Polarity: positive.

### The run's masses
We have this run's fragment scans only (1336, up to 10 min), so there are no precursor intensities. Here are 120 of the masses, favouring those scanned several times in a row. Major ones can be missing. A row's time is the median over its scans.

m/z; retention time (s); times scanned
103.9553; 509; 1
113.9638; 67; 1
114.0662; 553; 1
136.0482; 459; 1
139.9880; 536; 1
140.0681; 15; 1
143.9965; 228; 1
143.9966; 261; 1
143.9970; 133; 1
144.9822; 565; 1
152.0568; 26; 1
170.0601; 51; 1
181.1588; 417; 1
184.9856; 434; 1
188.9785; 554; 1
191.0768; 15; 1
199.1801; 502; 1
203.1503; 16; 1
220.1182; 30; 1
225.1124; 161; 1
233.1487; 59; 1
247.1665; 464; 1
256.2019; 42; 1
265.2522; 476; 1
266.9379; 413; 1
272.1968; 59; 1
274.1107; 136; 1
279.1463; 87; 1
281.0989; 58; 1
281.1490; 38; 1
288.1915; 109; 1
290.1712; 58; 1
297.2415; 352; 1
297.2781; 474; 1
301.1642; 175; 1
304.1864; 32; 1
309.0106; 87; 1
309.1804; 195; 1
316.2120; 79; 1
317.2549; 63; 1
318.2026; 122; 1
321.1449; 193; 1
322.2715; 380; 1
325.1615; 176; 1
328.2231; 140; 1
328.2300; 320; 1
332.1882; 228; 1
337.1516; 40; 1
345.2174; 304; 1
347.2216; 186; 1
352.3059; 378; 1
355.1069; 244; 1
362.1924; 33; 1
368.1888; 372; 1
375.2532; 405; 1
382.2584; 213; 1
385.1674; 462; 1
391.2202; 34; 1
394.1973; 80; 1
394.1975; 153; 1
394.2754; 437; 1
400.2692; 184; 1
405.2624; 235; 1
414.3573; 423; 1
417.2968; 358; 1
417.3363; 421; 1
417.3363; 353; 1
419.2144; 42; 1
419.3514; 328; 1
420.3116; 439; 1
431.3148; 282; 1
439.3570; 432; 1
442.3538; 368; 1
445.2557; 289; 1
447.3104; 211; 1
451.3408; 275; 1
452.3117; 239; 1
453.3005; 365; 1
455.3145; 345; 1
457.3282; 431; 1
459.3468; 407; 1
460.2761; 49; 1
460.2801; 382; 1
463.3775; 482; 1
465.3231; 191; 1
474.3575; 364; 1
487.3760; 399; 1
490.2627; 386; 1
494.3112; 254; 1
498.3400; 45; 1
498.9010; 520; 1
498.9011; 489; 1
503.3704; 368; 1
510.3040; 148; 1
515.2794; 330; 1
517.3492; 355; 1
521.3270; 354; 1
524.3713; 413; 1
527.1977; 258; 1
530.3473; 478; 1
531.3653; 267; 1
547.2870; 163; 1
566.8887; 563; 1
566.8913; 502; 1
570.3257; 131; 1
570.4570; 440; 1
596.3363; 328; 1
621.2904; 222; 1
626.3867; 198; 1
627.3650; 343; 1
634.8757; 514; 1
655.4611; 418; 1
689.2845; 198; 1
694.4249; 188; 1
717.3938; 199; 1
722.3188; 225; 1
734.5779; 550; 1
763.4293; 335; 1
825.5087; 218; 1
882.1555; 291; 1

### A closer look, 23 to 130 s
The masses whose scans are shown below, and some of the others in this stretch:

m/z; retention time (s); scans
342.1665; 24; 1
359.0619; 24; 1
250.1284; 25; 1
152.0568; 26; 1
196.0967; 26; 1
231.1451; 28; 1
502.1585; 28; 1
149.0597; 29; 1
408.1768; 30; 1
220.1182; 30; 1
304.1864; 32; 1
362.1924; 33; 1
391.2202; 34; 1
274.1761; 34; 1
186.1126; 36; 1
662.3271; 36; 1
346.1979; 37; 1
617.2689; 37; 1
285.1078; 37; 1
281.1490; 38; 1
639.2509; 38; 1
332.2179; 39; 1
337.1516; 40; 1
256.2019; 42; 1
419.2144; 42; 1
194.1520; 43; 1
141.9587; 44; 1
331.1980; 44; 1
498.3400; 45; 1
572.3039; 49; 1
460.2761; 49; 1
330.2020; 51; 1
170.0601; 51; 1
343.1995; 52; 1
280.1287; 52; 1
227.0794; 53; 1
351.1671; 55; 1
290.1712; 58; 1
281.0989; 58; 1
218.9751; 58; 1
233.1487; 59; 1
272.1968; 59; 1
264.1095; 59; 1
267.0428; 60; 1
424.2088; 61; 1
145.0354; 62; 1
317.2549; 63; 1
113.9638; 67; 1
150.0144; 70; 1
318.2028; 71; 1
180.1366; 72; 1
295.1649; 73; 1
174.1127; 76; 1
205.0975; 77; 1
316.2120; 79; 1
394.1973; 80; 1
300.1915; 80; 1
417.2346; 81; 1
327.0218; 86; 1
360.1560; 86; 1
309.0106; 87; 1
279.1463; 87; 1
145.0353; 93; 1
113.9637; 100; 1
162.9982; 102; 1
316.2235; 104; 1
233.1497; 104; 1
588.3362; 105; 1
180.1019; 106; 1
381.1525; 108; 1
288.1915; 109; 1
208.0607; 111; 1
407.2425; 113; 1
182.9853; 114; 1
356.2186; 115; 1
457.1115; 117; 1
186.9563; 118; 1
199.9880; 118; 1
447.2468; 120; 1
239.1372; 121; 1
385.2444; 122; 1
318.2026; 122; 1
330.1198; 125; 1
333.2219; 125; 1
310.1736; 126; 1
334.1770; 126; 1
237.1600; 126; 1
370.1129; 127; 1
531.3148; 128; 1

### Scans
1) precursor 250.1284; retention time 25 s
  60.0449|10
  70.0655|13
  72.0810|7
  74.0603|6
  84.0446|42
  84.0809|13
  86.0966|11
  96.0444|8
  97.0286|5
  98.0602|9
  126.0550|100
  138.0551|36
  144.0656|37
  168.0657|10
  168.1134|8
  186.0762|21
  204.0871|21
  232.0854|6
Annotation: Tentatively CCOC1OC(CO)C(O)C(O)C1NC(C)=O (C10H19NO6, [M+H]+). (p = 0.68).
Ranked candidates for C10H19NO6 [M+H]+:
  CCOC1OC(CO)C(O)C(O)C1NC(C)=O, p=0.68
  something else, p=0.32
Peaks:
  204.0871: C8H14NO5+ (loss of C2H6O)
  186.0762: C8H12NO4+
  168.0657: C8H10NO3+
  144.0656: C6H10NO3+
  138.0551: C7H8NO2+
  126.0550: C6H8NO2+
  98.0602: C5H8NO+
  97.0286: C5H5O2+
  96.0444: C5H6NO+
  86.0966: C5H12N+
  84.0809: C5H10N+
  84.0446: C4H6NO+
  74.0603: C3H8NO+
  72.0810: C4H10N+
  70.0655: C4H8N+
  60.0449: C2H6NO+

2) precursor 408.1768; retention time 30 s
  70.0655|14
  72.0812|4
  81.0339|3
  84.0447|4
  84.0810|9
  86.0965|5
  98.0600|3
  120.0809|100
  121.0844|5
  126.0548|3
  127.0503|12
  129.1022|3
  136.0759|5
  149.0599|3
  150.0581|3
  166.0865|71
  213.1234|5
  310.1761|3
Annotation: C19H26N3O7+; most likely C19H25N3O7 as [M+H]+. No structure assigned. (p = 0.74).
Peaks:
  213.1234: C10H17N2O3+
  166.0865: C9H12NO2+
  136.0759: C8H10NO+
  127.0503: C5H7N2O2+
  120.0809: C8H10N+
  86.0965: C5H12N+
  84.0810: C5H10N+
  72.0812: C4H10N+
  70.0655: C4H8N+

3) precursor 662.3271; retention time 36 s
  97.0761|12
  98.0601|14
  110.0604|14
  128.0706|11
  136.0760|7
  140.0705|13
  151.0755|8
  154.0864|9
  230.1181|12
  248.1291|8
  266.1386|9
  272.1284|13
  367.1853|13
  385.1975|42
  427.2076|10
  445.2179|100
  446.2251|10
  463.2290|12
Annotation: Low-mass fragments fit 154.0864 C8H12NO2+, 136.0760 C8H10NO+, 110.0604 C6H8NO+, 98.0601 C5H8NO+, 97.0761 C5H9N2+.

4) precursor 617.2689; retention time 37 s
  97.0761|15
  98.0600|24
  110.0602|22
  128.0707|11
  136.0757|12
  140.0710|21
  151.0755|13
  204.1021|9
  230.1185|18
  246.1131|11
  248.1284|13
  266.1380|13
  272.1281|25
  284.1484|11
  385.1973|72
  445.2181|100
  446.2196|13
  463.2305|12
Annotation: Low-mass fragments fit 140.0710 C7H10NO2+, 128.0707 C6H10NO2+, 110.0602 C6H8NO+, 97.0761 C5H9N2+.

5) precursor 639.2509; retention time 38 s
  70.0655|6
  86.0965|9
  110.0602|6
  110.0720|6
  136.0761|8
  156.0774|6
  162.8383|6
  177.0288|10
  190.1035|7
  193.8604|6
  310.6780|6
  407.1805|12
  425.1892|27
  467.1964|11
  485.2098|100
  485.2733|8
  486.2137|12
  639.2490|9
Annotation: Best ion formula, uncertain: C28H39N4O13+. This ion alone may not settle the call. (p = 0.53).
Peaks:
  639.2490: precursor
  485.2098: C17H33N4O12+
  467.1964: C17H31N4O11+
  425.1892: C15H29N4O10+
  407.1805: C20H27N2O7+
  177.0288: C8H5N2O3+
  156.0774: C6H10N3O2+
  136.0761: C8H10NO+
  110.0720: C5H8N3+
  110.0602: C6H8NO+
  86.0965: C5H12N+
  70.0655: C4H8N+

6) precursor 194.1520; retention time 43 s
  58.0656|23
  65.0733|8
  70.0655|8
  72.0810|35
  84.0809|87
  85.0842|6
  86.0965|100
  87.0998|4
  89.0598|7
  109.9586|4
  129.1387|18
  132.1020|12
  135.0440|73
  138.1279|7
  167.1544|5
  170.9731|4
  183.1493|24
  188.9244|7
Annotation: Low-mass fragments fit 138.1279 C9H16N+, 132.1020 C6H14NO2+, 129.1387 C7H17N2+, 86.0965 C5H12N+, 84.0809 C5H10N+, 72.0810 C4H10N+, 70.0655 C4H8N+, 58.0656 C3H8N+. Often a marker: 86.0965 (leucine or isoleucine immonium), 84.0809 (lysine or pipecolate immonium); isomers are possible.

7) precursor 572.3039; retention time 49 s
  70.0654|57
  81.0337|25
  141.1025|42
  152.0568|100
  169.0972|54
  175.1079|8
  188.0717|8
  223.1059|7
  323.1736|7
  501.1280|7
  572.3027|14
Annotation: C24H42N7O9+; most likely C24H41N7O9 as [M+H]+. No structure assigned. (p = 0.90). Class: Polypeptides. This scan alone may not settle the call.
Peaks:
  572.3027: precursor
  188.0717: C11H10NO2+
  175.1079: C7H15N2O3+
  169.0972: C8H13N2O2+
  152.0568: C5H6N5O+
  141.1025: C7H13N2O+
  81.0337: C5H5O+
  70.0654: C4H8N+

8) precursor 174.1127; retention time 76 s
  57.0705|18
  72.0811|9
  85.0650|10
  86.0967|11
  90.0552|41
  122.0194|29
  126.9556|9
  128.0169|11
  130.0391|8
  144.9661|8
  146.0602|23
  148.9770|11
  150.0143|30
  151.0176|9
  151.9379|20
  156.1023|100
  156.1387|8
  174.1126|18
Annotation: C8H16NO3+; most likely C8H15NO3 as [M+H]+. No structure assigned. (p = 0.93).
Peaks:
  174.1126: precursor
  156.1023: C8H14NO2+ (loss of H2O)
  90.0552: C3H8NO2+ (loss of C5H8O)
  86.0967: C5H12N+ (loss of C3H4O3)
  85.0650: C5H9O+ (loss of C3H7NO2)
  72.0811: C4H10N+
  57.0705: C4H9+

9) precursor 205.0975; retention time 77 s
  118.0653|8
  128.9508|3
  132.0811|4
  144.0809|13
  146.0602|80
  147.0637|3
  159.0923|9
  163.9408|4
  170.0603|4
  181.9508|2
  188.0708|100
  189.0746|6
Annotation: Putatively Tryptophan (C11H12N2O2, [M+H]+): c1cccc2c(CC(N)C(=O)O)c[nH]c12 Could also be O=C(O)CNCc1c[nH]c2ccccc12.
Peaks:
  188.0708: C11H10NO2+ (loss of NH3)
  170.0603: C11H8NO+ (loss of H2O + NH3)
  159.0923: C10H11N2+ (loss of CH2O2)
  146.0602: C9H8NO+ (loss of C2H5NO)
  144.0809: C10H10N+ (loss of CH3NO2)
  132.0811: C9H10N+ (loss of C2H3NO2)
  118.0653: C8H8N+ (loss of C3H5NO2)

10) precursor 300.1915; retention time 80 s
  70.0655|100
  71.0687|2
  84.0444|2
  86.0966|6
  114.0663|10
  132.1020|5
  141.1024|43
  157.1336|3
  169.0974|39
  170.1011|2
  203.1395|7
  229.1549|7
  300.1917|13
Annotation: C14H26N3O4+; most likely C14H25N3O4 as [M+H]+. No structure assigned. (p = 0.95). Class: Carboxylic acids and derivatives.
Ranked candidates for C14H25N3O4 [M+H]+:
  Ala-Ile-Pro, CCC(C)C(NC(=O)C(C)N)C(=O)N1CCCC1C(=O)O, p=0.20
  Ala-Leu-Pro, CC(C)CC(NC(=O)C(C)N)C(=O)N1CCCC1C(=O)O, p=0.07
  something else, p=0.73
Peaks:
  300.1917: precursor
  229.1549: C11H21N2O3+ (loss of C3H5NO)
  203.1395: C9H19N2O3+ (loss of C5H7NO)
  169.0974: C8H13N2O2+
  141.1024: C7H13N2O+
  132.1020: C6H14NO2+
  114.0663: C4H8N3O+
  86.0966: C5H12N+
  70.0655: C4H8N+

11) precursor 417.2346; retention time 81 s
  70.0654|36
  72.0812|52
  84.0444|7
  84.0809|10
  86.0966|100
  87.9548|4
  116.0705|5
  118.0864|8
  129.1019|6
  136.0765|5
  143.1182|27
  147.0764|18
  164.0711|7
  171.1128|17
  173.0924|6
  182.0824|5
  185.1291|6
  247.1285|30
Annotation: C18H33N4O7+; most likely C18H32N4O7 as [M+H]+. No structure assigned. (p = 0.97). Class: Polypeptides.
Peaks:
  247.1285: C10H19N2O5+
  185.1291: C9H17N2O2+
  173.0924: C7H13N2O3+
  171.1128: C8H15N2O2+
  164.0711: C9H10NO2+
  147.0764: C5H11N2O3+
  143.1182: C7H15N2O+
  136.0765: C8H10NO+
  129.1019: C6H13N2O+
  118.0864: C5H12NO2+
  116.0705: C5H10NO2+
  86.0966: C5H12N+
  84.0809: C5H10N+
  84.0444: C4H6NO+
  72.0812: C4H10N+
  70.0654: C4H8N+

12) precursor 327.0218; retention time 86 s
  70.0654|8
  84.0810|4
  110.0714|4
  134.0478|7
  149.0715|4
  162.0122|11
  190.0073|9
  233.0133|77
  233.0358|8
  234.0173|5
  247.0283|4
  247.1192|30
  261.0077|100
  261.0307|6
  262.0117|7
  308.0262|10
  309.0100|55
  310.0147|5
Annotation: Tentatively Hirudonucleodisulfide b, CSc1c(C(O)CO)sc2nc3[nH]c(=O)[nH]c(=O)c3nc12 (C11H10N4O4S2, [M+H]+). (p = 0.66). Class: Pteridines and derivatives.
Ranked candidates for C11H10N4O4S2 [M+H]+:
  Hirudonucleodisulfide b, CSc1c(C(O)CO)sc2nc3[nH]c(=O)[nH]c(=O)c3nc12, p=0.66
  something else, p=0.34
Peaks:
  309.0100: C11H9N4O3S2+ (loss of H2O)
  247.0283: C10H7N4O2S+ (loss of CH4O2S)
  233.0133: C9H5N4O2S+ (loss of C2H6O2S)
  162.0122: C7H4N3S+
  149.0715: C8H9N2O+

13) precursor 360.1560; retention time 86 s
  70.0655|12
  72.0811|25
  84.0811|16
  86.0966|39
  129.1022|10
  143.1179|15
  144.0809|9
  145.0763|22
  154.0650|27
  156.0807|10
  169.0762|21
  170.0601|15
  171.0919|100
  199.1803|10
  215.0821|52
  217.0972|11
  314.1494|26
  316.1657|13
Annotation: C18H22N3O5+; most likely C18H21N3O5 as [M+H]+. No structure assigned. (p = 0.92).
Ranked candidates for C18H21N3O5 [M+H]+:
  CC(C)C(NC(=O)C1Cc2c([nH]c3ccccc23)C(C(=O)O)N1)C(=O)O (in silico), p=0.10
  something else, p=0.90
Peaks:
  316.1657: C17H22N3O3+ (loss of CO2)
  314.1494: C17H20N3O3+ (loss of CH2O2)
  217.0972: C12H13N2O2+
  215.0821: C12H11N2O2+
  171.0919: C11H11N2+
  170.0601: C11H8NO+
  169.0762: C11H9N2+
  156.0807: C11H10N+
  154.0650: C11H8N+
  145.0763: C9H9N2+
  144.0809: C10H10N+
  143.1179: C7H15N2O+
  129.1022: C6H13N2O+
  86.0966: C5H12N+
  84.0811: C5H10N+
  72.0811: C4H10N+
  70.0655: C4H8N+

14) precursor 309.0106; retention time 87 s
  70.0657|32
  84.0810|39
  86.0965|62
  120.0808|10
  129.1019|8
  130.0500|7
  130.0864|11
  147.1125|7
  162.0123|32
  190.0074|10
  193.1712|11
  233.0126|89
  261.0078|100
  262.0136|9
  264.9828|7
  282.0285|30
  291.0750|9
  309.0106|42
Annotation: Elutes with scan 12, and the two masses fit one molecule, C11H10N4O4S2, as [M+H]+ there and [M+H-H2O]+ here. So this ion is probably C11H9N4O3S2+.
Peaks:
  309.0106: precursor
  233.0126: C9H5N4O2S+ (loss of C2H4OS)
  162.0123: C7H4N3S+

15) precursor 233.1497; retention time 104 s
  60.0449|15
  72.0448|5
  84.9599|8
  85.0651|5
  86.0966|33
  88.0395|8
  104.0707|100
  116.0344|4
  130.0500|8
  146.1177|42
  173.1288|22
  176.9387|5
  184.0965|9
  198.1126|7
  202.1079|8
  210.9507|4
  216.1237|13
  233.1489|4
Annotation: Ion formula C10H21N2O4+; adduct and structure open. (p = 1.00).
Peaks:
  233.1489: precursor
  216.1237: C10H18NO4+ (loss of NH3)
  202.1079: C9H16NO4+ (loss of CH5N)
  198.1126: C10H16NO3+ (loss of H2O + NH3)
  184.0965: C9H14NO3+
  173.1288: C8H17N2O2+ (loss of C2H4O2)
  146.1177: C7H16NO2+ (loss of C3H5NO2)
  130.0500: C5H8NO3+
  116.0344: C4H6NO3+
  104.0707: C4H10NO2+
  88.0395: C3H6NO2+
  86.0966: C5H12N+
  85.0651: C5H9O+
  72.0448: C3H6NO+
  60.0449: C2H6NO+

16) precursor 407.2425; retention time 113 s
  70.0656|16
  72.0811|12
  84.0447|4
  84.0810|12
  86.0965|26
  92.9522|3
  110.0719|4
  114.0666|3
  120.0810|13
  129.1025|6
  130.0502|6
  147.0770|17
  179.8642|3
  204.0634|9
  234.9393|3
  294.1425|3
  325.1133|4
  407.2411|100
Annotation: Low-mass fragments fit 130.0502 C5H8NO3+, 129.1025 C6H13N2O+, 120.0810 C8H10N+, 86.0965 C5H12N+, 84.0810 C5H10N+, 84.0447 C4H6NO+, 72.0811 C4H10N+, 70.0656 C4H8N+. Often a marker: 120.0810 (phenylalanine immonium), 86.0965 (leucine or isoleucine immonium), 84.0810 (lysine or pipecolate immonium); isomers are possible.

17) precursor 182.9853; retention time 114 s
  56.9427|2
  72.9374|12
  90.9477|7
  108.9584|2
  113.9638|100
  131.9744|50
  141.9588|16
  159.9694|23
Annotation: Likely inorganic or metal-containing ion. (p = 0.80)

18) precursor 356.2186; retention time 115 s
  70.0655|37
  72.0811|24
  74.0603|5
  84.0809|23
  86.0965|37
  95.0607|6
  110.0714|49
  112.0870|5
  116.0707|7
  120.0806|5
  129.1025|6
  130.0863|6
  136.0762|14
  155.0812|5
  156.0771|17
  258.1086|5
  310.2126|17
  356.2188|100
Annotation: C17H30N3O5+; most likely C17H29N3O5 as [M+H]+. No structure assigned. (p = 0.77). Class: Carboxylic acids and derivatives. This scan alone may not settle the call.
Peaks:
  356.2188: precursor
  310.2126: C16H28N3O3+ (loss of CH2O2)
  258.1086: C10H16N3O5+ (loss of C7H14)
  156.0771: C6H10N3O2+
  155.0812: C7H11N2O2+
  136.0762: C8H10NO+
  130.0863: C6H12NO2+
  129.1025: C6H13N2O+
  120.0806: C8H10N+
  116.0707: C5H10NO2+
  112.0870: C5H10N3+
  110.0714: C5H8N3+
  95.0607: C5H7N2+
  86.0965: C5H12N+
  84.0809: C5H10N+
  74.0603: C3H8NO+
  72.0811: C4H10N+
  70.0655: C4H8N+

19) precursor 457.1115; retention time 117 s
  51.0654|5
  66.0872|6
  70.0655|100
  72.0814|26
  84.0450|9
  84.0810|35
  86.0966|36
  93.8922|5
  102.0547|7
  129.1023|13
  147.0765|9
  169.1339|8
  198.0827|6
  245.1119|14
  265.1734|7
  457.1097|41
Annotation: Low-mass fragments fit 169.1339 C9H17N2O+, 147.0765 C5H11N2O3+, 129.1023 C6H13N2O+, 102.0547 C4H8NO2+, 86.0966 C5H12N+, 84.0810 C5H10N+, 84.0450 C4H6NO+, 72.0814 C4H10N+, 70.0655 C4H8N+. Often a marker: 86.0966 (leucine or isoleucine immonium), 84.0810 (lysine or pipecolate immonium), 70.0655 (proline immonium); isomers are possible. Candidate ion formulas, none certain: C15H25N2O12S+ 0.10.

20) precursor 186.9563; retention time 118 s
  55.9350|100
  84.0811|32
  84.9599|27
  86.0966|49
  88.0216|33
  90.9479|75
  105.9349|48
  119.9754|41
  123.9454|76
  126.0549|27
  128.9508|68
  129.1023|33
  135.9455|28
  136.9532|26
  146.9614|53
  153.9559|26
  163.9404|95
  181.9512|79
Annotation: Likely inorganic or metal-containing ion. (p = 0.80)

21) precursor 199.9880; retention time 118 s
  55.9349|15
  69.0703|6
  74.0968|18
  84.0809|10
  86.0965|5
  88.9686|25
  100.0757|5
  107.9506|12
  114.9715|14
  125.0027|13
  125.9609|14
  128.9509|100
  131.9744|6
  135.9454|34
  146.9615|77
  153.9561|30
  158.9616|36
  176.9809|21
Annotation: Likely inorganic or metal-containing ion. (p = 0.80)

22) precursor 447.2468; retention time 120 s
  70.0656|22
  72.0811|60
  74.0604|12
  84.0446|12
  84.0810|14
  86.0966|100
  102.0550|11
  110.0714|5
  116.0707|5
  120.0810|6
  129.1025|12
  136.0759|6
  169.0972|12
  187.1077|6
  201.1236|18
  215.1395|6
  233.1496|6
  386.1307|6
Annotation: C19H35N4O8+; most likely C19H34N4O8 as [M+H]+. No structure assigned. (p = 0.81).
Peaks:
  233.1496: C10H21N2O4+
  215.1395: C10H19N2O3+
  201.1236: C9H17N2O3+
  187.1077: C8H15N2O3+
  169.0972: C8H13N2O2+
  136.0759: C8H10NO+
  129.1025: C6H13N2O+
  120.0810: C8H10N+
  116.0707: C5H10NO2+
  110.0714: C5H8N3+
  102.0550: C4H8NO2+
  86.0966: C5H12N+
  84.0810: C5H10N+
  84.0446: C4H6NO+
  74.0604: C3H8NO+
  72.0811: C4H10N+
  70.0656: C4H8N+

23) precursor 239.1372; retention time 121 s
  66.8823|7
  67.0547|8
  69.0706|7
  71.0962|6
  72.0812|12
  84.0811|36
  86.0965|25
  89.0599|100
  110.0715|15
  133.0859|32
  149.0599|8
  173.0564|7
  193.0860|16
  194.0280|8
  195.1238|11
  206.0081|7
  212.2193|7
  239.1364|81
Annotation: C10H20N2NaO3+; most likely C10H20N2O3 as [M+Na]+. No structure assigned. (p = 0.83). Class: Carboxylic acids and derivatives. This ion alone may not settle the call.
Peaks:
  239.1364: precursor
  133.0859: C6H13O3+
  89.0599: C4H9O2+
  86.0965: C5H12N+
  84.0811: C5H10N+
  72.0812: C4H10N+
  69.0706: C5H9+
  67.0547: C5H7+

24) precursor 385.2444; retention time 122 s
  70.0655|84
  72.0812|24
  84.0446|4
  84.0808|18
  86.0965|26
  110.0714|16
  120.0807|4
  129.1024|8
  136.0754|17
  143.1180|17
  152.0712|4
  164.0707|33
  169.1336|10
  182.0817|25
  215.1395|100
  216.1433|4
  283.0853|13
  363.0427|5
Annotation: Best ion formula, uncertain: C18H33N4O5+. This ion alone may not settle the call. (p = 0.82).
Peaks:
  215.1395: C10H19N2O3+
  182.0817: C9H12NO3+
  169.1336: C9H17N2O+
  164.0707: C9H10NO2+
  152.0712: C8H10NO2+
  143.1180: C7H15N2O+
  136.0754: C8H10NO+
  129.1024: C6H13N2O+
  120.0807: C8H10N+
  110.0714: C5H8N3+
  86.0965: C5H12N+
  84.0808: C5H10N+
  84.0446: C4H6NO+
  72.0812: C4H10N+
  70.0655: C4H8N+

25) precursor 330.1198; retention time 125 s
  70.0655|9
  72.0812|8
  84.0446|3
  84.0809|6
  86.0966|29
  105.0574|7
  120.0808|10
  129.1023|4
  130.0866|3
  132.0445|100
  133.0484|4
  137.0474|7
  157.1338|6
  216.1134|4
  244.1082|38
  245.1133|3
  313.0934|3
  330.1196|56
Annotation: Low-mass fragments fit 157.1338 C8H17N2O+, 120.0808 C8H10N+, 86.0966 C5H12N+, 84.0809 C5H10N+, 72.0812 C4H10N+, 70.0655 C4H8N+. Often a marker: 86.0966 (leucine or isoleucine immonium); isomers are possible. Candidate ion formulas, none certain: C15H16N5O4+ 0.48.

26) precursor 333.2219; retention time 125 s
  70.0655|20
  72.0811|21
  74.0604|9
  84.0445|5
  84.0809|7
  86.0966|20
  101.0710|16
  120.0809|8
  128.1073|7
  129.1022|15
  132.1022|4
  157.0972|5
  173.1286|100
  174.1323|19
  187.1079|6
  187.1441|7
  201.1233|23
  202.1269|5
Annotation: Tentatively Thr-Val-Ile, CCC(C)C(NC(=O)C(NC(=O)C(N)C(C)O)C(C)C)C(=O)O or a related isomer (C15H29N3O5, [M+H]+). The selected precursor is its M+1 isotope peak. (p = 0.50)

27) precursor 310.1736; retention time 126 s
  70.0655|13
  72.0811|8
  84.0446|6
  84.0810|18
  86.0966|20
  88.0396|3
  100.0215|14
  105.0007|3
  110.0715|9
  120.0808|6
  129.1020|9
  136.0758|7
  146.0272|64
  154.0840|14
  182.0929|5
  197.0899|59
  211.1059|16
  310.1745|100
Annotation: C13H25N3NaO4+; most likely C13H25N3O4 as [M+Na]+. No structure assigned. (p = 0.78).
Peaks:
  310.1745: precursor
  211.1059: C8H16N2NaO3+ (loss of C5H9NO)
  197.0899: C7H14N2NaO3+
  182.0929: C8H12N3O2+
  154.0840: C6H13NNaO2+
  136.0758: C8H10NO+
  129.1020: C6H13N2O+
  120.0808: C8H10N+
  110.0715: C5H8N3+
  88.0396: C3H6NO2+
  86.0966: C5H12N+
  84.0810: C5H10N+
  84.0446: C4H6NO+
  72.0811: C4H10N+
  70.0655: C4H8N+

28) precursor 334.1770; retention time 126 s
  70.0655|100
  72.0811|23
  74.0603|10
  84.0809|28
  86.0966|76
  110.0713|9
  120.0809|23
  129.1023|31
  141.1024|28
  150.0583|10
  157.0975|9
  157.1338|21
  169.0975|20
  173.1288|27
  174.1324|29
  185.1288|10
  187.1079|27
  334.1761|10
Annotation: Best ion formula, uncertain: C17H24N3O4+. (p = 0.64).
Peaks:
  334.1761: precursor
  187.1079: C8H15N2O3+
  185.1288: C9H17N2O2+
  173.1288: C8H17N2O2+
  169.0975: C8H13N2O2+
  157.1338: C8H17N2O+
  157.0975: C7H13N2O2+
  141.1024: C7H13N2O+
  129.1023: C6H13N2O+
  120.0809: C8H10N+
  110.0713: C5H8N3+
  86.0966: C5H12N+
  84.0809: C5H10N+
  74.0603: C3H8NO+
  72.0811: C4H10N+
  70.0655: C4H8N+

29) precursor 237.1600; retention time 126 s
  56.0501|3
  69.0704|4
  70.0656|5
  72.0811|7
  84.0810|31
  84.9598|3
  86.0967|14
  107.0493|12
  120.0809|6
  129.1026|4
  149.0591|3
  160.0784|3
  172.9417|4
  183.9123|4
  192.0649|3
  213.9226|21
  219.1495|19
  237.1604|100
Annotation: C13H21N2O2+; most likely C13H20N2O2 as [M+H]+. No structure assigned. (p = 0.83).
Ranked candidates for C13H20N2O2 [M+H]+:
  NCCCCCNC(=O)C(O)c1ccccc1 (in silico), p=0.17
  something else, p=0.83
Peaks:
  237.1604: precursor
  219.1495: C13H19N2O+ (loss of H2O)
  149.0591: C9H9O2+ (loss of C4H12N2)
  129.1026: C6H13N2O+
  120.0809: C8H10N+
  107.0493: C7H7O+
  86.0967: C5H12N+
  84.0810: C5H10N+
  72.0811: C4H10N+
  70.0656: C4H8N+
  69.0704: C5H9+
  56.0501: C3H6N+

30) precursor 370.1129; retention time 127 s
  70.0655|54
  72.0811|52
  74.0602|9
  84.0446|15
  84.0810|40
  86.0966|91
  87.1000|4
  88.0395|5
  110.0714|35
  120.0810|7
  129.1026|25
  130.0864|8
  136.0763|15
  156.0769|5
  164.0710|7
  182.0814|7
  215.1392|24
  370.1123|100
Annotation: Best ion formula, uncertain: C15H17N5NaO5+. This ion alone may not settle the call. (p = 0.79).
Peaks:
  370.1123: precursor
  182.0814: C9H12NO3+
  164.0710: C9H10NO2+
  156.0769: C6H10N3O2+
  136.0763: C8H10NO+
  130.0864: C6H12NO2+
  129.1026: C6H13N2O+
  120.0810: C8H10N+
  110.0714: C5H8N3+
  88.0395: C3H6NO2+
  86.0966: C5H12N+
  84.0810: C5H10N+
  84.0446: C4H6NO+
  74.0602: C3H8NO+
  72.0811: C4H10N+
  70.0655: C4H8N+

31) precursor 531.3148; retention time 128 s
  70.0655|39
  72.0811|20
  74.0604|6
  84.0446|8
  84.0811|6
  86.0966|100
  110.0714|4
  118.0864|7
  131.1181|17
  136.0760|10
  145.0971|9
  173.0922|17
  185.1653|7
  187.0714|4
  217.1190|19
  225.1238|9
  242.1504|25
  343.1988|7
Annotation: Best ion formula, uncertain: C23H43N6O8+. (p = 0.65).
Peaks:
  343.1988: C15H27N4O5+
  242.1504: C11H20N3O3+
  225.1238: C11H17N2O3+
  185.1653: C10H21N2O+
  173.0922: C7H13N2O3+
  145.0971: C6H13N2O2+
  136.0760: C8H10NO+
  131.1181: C6H15N2O+
  118.0864: C5H12NO2+
  86.0966: C5H12N+
  84.0811: C5H10N+
  84.0446: C4H6NO+
  74.0604: C3H8NO+
  72.0811: C4H10N+
  70.0655: C4H8N+

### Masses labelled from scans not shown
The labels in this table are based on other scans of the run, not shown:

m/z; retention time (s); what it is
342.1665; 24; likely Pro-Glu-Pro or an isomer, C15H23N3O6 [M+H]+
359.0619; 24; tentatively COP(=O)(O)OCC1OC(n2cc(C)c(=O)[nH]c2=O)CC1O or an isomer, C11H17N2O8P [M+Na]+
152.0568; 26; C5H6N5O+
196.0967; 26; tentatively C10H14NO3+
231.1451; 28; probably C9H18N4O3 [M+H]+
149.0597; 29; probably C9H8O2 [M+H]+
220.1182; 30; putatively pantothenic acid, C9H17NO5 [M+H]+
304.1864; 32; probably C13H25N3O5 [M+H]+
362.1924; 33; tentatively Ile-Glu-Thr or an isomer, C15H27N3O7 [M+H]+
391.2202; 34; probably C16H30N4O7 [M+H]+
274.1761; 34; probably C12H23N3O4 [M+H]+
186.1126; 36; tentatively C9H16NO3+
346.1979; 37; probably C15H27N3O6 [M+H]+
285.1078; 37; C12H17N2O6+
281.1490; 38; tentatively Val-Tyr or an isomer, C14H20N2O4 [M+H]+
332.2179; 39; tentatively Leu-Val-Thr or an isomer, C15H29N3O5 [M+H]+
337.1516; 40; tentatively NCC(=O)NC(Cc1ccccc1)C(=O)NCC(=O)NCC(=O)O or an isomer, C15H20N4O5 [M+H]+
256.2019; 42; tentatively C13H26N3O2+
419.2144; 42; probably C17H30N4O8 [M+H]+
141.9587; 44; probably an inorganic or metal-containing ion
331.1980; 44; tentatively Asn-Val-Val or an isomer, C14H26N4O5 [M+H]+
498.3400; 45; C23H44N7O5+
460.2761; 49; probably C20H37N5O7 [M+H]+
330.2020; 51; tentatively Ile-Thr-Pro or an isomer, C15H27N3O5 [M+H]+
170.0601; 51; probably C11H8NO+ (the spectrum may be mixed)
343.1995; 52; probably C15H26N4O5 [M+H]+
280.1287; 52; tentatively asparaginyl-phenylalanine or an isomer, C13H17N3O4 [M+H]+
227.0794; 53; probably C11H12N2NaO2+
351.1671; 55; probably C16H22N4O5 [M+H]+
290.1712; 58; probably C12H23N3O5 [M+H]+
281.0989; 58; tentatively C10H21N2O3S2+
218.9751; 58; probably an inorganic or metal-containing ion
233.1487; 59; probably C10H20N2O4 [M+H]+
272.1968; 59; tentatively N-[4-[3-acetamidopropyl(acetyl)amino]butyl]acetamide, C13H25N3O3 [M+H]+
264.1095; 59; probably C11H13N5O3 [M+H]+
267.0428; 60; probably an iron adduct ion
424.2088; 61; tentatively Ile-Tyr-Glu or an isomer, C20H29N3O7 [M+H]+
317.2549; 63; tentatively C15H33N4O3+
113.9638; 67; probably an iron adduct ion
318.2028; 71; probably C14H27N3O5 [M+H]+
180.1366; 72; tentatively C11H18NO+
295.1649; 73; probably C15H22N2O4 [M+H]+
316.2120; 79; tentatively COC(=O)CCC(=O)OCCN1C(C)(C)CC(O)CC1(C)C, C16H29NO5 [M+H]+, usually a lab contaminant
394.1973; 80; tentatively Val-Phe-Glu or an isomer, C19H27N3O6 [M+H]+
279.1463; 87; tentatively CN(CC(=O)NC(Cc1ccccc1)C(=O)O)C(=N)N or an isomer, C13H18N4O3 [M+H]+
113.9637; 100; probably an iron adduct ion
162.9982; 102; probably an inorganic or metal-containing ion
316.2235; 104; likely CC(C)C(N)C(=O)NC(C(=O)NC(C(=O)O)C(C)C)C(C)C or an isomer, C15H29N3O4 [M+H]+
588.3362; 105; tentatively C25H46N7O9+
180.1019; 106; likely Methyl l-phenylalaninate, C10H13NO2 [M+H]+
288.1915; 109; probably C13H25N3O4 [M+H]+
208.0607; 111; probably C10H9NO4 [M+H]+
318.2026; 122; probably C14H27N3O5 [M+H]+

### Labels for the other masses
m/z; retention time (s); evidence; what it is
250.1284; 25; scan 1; tentatively CCOC1OC(CO)C(O)C(O)C1NC(C)=O, C10H19NO6 [M+H]+
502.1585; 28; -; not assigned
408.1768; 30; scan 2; probably C19H25N3O7 [M+H]+
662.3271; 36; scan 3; not assigned
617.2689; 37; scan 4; not assigned
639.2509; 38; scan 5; tentatively C28H39N4O13+
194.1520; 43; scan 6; not assigned
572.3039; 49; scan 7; probably C24H41N7O9 [M+H]+
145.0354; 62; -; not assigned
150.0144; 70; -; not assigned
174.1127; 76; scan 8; probably C8H15NO3 [M+H]+
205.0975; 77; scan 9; putatively Tryptophan or an isomer, C11H12N2O2 [M+H]+
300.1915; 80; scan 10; probably C14H25N3O4 [M+H]+
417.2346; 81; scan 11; probably C18H32N4O7 [M+H]+
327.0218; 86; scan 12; tentatively Hirudonucleodisulfide b, C11H10N4O4S2 [M+H]+
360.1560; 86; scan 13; probably C18H21N3O5 [M+H]+
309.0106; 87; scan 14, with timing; probably [M+H-H2O]+ of the molecule that gives 327.0218 (tentatively Hirudonucleodisulfide b)
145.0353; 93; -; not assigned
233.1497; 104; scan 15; C10H21N2O4+
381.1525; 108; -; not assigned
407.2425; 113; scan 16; not assigned
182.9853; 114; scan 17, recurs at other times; probably an inorganic or metal-containing ion (perhaps background, or a peak's tail)
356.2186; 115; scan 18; probably C17H29N3O5 [M+H]+
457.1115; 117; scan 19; not assigned
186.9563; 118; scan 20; probably an inorganic or metal-containing ion
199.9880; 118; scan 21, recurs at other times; probably an inorganic or metal-containing ion (perhaps background, or a peak's tail)
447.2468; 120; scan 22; probably C19H34N4O8 [M+H]+
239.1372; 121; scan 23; probably C10H20N2O3 [M+Na]+
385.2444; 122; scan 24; tentatively C18H33N4O5+
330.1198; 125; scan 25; not assigned
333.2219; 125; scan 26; perhaps an isotope peak of C15H30N3O5+
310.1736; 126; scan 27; probably C13H25N3O4 [M+Na]+
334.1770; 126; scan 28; tentatively C17H24N3O4+
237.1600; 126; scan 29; probably C13H20N2O2 [M+H]+
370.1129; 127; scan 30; tentatively C15H17N5NaO5+
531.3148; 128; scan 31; tentatively C23H43N6O8+

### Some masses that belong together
- At 86 s, 2 masses probably come from one molecule, tentatively Hirudonucleodisulfide b (C11H10N4O4S2): 327.0218 [M+H]+ and 309.0106 [M+H-H2O]+.